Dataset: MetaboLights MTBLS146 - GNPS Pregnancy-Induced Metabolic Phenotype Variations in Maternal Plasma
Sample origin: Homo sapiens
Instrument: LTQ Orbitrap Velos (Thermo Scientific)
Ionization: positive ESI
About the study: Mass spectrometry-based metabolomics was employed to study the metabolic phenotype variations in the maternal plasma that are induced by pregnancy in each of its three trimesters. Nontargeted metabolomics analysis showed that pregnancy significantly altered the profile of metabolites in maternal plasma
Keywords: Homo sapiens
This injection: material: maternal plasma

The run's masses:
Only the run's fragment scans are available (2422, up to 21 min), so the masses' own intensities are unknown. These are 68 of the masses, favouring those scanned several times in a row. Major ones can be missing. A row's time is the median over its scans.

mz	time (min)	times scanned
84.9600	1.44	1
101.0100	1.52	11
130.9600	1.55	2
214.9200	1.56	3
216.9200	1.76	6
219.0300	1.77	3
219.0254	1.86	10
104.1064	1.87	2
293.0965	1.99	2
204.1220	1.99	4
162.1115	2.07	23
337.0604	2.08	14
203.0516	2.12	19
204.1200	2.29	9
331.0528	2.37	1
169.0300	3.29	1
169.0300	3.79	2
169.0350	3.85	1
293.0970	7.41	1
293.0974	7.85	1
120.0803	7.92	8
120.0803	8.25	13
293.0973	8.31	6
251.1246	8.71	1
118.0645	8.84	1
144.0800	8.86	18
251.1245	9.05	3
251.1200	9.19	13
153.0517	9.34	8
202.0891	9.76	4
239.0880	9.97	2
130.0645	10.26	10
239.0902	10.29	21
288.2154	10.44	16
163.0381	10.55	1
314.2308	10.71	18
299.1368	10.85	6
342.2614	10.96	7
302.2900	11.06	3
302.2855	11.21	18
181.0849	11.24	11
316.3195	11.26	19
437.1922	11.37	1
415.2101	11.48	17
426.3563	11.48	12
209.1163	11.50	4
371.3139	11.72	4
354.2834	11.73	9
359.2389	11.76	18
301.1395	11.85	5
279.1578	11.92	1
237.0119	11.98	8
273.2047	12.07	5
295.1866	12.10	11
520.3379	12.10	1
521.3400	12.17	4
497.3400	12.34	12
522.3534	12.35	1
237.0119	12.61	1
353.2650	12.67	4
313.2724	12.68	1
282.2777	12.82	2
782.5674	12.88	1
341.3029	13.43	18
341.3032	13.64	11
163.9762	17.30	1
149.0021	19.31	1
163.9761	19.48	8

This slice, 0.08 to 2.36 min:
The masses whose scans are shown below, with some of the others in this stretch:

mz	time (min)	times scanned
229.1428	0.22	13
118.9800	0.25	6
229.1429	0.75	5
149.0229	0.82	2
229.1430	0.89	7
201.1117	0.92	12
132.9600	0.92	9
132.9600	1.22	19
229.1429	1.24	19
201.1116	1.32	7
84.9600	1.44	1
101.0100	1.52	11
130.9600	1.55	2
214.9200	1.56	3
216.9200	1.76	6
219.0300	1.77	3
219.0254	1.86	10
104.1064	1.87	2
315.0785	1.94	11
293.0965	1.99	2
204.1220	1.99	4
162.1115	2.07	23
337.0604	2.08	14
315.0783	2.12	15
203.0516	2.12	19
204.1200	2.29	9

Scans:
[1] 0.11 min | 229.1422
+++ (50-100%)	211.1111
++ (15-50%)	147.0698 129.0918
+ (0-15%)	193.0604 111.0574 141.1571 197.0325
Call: The ion is C12H21O4+. A better scan would help confirm this. Much of the strong signal is not assigned to this ion.

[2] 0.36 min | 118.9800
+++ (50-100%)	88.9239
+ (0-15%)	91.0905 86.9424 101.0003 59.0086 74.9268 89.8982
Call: Reads as inorganic or metal-containing ion. Confidence 0.80.

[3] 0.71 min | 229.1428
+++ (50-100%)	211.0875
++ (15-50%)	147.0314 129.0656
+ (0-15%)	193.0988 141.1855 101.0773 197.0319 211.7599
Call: Tentative composition C12H21O4+. A better scan would help confirm this. Much of the strong signal is not assigned to this ion.

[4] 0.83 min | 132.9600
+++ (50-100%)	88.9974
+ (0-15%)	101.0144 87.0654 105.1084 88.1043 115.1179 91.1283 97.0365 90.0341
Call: Reads as inorganic or metal-containing ion. A better scan would help confirm this. Confidence 0.78.

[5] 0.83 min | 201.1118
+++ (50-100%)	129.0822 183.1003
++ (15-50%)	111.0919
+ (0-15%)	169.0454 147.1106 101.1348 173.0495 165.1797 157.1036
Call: Mass differences fit H2O to 183.1003. Tentative composition C10H17O4+. A better scan would help confirm this. Much of the strong signal is not assigned to this ion.

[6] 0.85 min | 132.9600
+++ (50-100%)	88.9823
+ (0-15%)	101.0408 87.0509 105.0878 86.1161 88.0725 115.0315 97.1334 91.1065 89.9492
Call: Reads as inorganic or metal-containing ion. A better scan would help confirm this. Confidence 0.78.

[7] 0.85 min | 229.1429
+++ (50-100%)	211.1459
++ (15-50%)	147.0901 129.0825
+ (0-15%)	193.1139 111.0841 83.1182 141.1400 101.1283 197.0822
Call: Tentative composition C12H21O4+. A better scan would help confirm this. Much of the strong signal is not assigned to this ion.

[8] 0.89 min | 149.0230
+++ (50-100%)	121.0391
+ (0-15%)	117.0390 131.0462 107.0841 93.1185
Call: Tentative composition C8H5O3+. A better scan would help confirm this. Much of the strong signal is not assigned to this ion.

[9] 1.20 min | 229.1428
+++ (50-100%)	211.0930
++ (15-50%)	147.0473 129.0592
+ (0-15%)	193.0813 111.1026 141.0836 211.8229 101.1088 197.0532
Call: Tentative composition C12H21O4+. A better scan would help confirm this. Much of the strong signal is not assigned to this ion.

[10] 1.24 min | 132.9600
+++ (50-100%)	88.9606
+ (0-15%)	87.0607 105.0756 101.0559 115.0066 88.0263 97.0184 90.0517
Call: Reads as inorganic or metal-containing ion. A better scan would help confirm this. Confidence 0.78.

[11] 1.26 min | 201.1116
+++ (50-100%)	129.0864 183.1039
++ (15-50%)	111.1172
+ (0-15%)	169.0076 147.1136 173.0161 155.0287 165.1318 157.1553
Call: Tentative composition C10H17O4+. A better scan would help confirm this.

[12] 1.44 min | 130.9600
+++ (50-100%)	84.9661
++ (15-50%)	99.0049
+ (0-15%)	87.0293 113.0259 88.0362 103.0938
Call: Reads as inorganic or metal-containing ion. A better scan would help confirm this. Confidence 0.78.

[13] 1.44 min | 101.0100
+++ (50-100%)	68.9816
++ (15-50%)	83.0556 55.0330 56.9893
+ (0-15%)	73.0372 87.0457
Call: Reads as inorganic or metal-containing ion. A better scan would help confirm this. Confidence 0.78.

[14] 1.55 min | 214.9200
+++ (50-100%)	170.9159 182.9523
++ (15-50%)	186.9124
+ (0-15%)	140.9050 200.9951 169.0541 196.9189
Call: Reads as inorganic or metal-containing ion. A better scan would help confirm this. Confidence 0.78.

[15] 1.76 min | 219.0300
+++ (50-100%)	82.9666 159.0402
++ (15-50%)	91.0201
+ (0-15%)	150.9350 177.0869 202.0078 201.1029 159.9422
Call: Reads as inorganic or metal-containing ion. A better scan would help confirm this. Confidence 0.78.

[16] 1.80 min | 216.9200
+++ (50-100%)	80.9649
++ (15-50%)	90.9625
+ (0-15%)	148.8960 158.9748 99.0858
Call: Reads as inorganic or metal-containing ion. Confidence 0.80.

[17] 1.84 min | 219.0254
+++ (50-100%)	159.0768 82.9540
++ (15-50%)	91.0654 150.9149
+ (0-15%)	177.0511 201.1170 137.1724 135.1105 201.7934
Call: Reads as inorganic or metal-containing ion. A better scan would help confirm this. Confidence 0.76.

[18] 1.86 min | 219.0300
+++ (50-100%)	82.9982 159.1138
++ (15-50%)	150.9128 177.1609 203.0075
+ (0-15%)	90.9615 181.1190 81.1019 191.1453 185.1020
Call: Reads as inorganic or metal-containing ion. A better scan would help confirm this. Confidence 0.78.

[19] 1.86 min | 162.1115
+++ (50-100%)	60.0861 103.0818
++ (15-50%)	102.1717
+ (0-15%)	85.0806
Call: Tentative composition C7H16NO3+. A better scan would help confirm this. Much of the strong signal is not assigned to this ion.

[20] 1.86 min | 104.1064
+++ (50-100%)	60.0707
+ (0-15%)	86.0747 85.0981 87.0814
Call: Tentative composition C5H14NO+. Much of the strong signal is not assigned to this ion.

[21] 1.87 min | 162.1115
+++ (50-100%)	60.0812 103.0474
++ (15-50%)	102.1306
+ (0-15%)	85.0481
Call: Tentative composition C7H16NO3+. A better scan would help confirm this. Much of the strong signal is not assigned to this ion.

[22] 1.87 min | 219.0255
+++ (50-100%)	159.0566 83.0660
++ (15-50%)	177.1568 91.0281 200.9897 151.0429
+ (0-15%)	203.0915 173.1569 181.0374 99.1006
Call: Reads as inorganic or metal-containing ion. A better scan would help confirm this. Confidence 0.77.

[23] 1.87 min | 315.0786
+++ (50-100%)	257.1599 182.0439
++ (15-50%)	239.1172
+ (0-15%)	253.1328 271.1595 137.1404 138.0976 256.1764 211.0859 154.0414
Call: Tentative composition C10H16N2NaO8+. A better scan would help confirm this. Much of the strong signal is not assigned to this ion.

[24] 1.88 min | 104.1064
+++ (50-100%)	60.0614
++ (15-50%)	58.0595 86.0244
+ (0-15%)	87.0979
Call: Tentative composition C5H14NO+. Much of the strong signal is not assigned to this ion.

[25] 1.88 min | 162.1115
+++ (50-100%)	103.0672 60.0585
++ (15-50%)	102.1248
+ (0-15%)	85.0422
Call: Tentative composition C7H16NO3+. A better scan would help confirm this. Much of the strong signal is not assigned to this ion.

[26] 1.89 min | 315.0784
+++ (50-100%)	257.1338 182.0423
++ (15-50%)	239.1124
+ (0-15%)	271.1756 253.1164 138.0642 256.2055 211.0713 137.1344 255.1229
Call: Tentative composition C10H16N2NaO8+. A better scan would help confirm this. Much of the strong signal is not assigned to this ion.

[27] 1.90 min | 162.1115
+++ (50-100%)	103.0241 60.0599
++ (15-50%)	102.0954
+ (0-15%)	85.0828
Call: Tentative composition C7H16NO3+. A better scan would help confirm this. Much of the strong signal is not assigned to this ion.

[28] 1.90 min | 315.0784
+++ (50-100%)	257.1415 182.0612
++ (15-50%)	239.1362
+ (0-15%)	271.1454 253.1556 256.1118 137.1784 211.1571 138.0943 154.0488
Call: Tentative composition C10H16N2NaO8+. A better scan would help confirm this. Much of the strong signal is not assigned to this ion.

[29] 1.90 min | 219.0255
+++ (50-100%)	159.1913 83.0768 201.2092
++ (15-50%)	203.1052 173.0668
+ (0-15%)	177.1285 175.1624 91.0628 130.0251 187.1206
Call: Reads as inorganic or metal-containing ion. A better scan would help confirm this. Confidence 0.76.

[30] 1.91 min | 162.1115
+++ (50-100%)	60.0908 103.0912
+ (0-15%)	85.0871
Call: The ion is C7H16NO3+. A better scan would help confirm this. Much of the strong signal is not assigned to this ion.

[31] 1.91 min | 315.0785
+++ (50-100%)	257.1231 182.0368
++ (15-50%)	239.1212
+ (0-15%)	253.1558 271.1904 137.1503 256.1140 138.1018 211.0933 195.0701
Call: Tentative composition C10H16N2NaO8+. A better scan would help confirm this. Much of the strong signal is not assigned to this ion.

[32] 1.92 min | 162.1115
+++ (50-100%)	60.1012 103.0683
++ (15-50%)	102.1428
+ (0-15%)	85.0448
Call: Tentative composition C7H16NO3+. Much of the strong signal is not assigned to this ion.

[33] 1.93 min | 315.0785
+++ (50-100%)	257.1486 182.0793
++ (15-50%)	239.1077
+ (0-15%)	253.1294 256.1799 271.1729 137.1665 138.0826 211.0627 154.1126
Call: Tentative composition C10H16N2NaO8+. A better scan would help confirm this. Much of the strong signal is not assigned to this ion.

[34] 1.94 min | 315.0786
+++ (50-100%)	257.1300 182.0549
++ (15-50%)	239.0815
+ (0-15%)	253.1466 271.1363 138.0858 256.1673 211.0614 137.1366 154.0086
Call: The ion is C10H16N2NaO8+. A better scan would help confirm this. Much of the strong signal is not assigned to this ion.

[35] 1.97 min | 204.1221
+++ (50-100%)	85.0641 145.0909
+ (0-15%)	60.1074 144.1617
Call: The ion is C9H18NO4+. A better scan would help confirm this. Much of the strong signal is not assigned to this ion.

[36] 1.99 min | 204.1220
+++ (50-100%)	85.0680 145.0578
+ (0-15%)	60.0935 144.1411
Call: Tentative composition C9H18NO4+. A better scan would help confirm this. Much of the strong signal is not assigned to this ion.

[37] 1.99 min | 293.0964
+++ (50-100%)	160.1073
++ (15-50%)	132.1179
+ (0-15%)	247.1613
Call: The ion is C10H17N2O8+. A better scan would help confirm this. Much of the strong signal is not assigned to this ion.

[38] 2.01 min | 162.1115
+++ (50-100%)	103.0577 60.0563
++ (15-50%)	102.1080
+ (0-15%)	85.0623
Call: Tentative composition C7H16NO3+. A better scan would help confirm this. Much of the strong signal is not assigned to this ion.

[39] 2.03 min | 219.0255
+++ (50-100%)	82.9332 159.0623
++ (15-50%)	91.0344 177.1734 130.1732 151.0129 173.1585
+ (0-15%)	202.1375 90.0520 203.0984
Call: Reads as inorganic or metal-containing ion. A better scan would help confirm this. Confidence 0.78.

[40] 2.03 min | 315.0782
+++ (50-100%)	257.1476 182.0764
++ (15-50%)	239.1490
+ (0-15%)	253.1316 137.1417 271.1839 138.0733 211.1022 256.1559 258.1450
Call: Tentative composition C10H16N2NaO8+. A better scan would help confirm this. Much of the strong signal is not assigned to this ion.

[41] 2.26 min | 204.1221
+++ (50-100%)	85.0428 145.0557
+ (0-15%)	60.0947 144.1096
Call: Tentative composition C9H18NO4+. A better scan would help confirm this. Much of the strong signal is not assigned to this ion.

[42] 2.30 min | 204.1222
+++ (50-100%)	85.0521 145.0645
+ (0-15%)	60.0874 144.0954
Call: Tentative composition C9H18NO4+. A better scan would help confirm this. Much of the strong signal is not assigned to this ion.

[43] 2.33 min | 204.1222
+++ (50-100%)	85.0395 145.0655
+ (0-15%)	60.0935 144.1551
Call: The ion is C9H18NO4+. A better scan would help confirm this. Much of the strong signal is not assigned to this ion.

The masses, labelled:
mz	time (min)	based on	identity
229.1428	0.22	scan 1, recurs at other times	probably C12H21O4+ (the spectrum may be mixed) (perhaps background, or a peak's tail)
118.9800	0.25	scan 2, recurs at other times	probably an inorganic or metal-containing ion (perhaps background, or a peak's tail)
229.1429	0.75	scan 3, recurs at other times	tentatively C12H21O4+ (the spectrum may be mixed) (perhaps background, or a peak's tail)
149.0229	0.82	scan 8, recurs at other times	tentatively C8H5O3+ (the spectrum may be mixed) (perhaps background, or a peak's tail)
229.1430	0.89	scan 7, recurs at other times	tentatively C12H21O4+ (the spectrum may be mixed) (perhaps background, or a peak's tail)
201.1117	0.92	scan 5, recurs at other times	tentatively C10H17O4+ (the spectrum may be mixed) (perhaps background, or a peak's tail)
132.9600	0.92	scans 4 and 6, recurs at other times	probably an inorganic or metal-containing ion (perhaps background, or a peak's tail)
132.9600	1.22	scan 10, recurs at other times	probably an inorganic or metal-containing ion (perhaps background, or a peak's tail)
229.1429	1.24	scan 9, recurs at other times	tentatively C12H21O4+ (the spectrum may be mixed) (perhaps background, or a peak's tail)
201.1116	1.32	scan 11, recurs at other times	tentatively C10H17O4+ (perhaps background, or a peak's tail)
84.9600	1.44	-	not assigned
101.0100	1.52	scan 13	probably an inorganic or metal-containing ion
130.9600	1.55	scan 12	probably an inorganic or metal-containing ion
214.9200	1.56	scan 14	probably an inorganic or metal-containing ion
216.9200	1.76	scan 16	probably an inorganic or metal-containing ion
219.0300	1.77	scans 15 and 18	probably an inorganic or metal-containing ion
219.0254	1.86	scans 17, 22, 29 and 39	probably an inorganic or metal-containing ion
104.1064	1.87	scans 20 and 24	tentatively C5H14NO+ (the spectrum may be mixed)
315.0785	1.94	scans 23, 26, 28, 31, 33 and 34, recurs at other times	tentatively C10H16N2NaO8+ (the spectrum may be mixed) (perhaps background, or a peak's tail)
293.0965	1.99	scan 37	probably C10H17N2O8+ (the spectrum may be mixed)
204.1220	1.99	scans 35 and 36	probably C9H18NO4+ (the spectrum may be mixed)
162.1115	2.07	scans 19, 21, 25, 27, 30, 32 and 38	tentatively C7H16NO3+ (the spectrum may be mixed)
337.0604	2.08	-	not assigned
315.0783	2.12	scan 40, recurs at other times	tentatively C10H16N2NaO8+ (the spectrum may be mixed) (perhaps background, or a peak's tail)
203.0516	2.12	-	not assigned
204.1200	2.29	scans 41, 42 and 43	tentatively C9H18NO4+ (the spectrum may be mixed)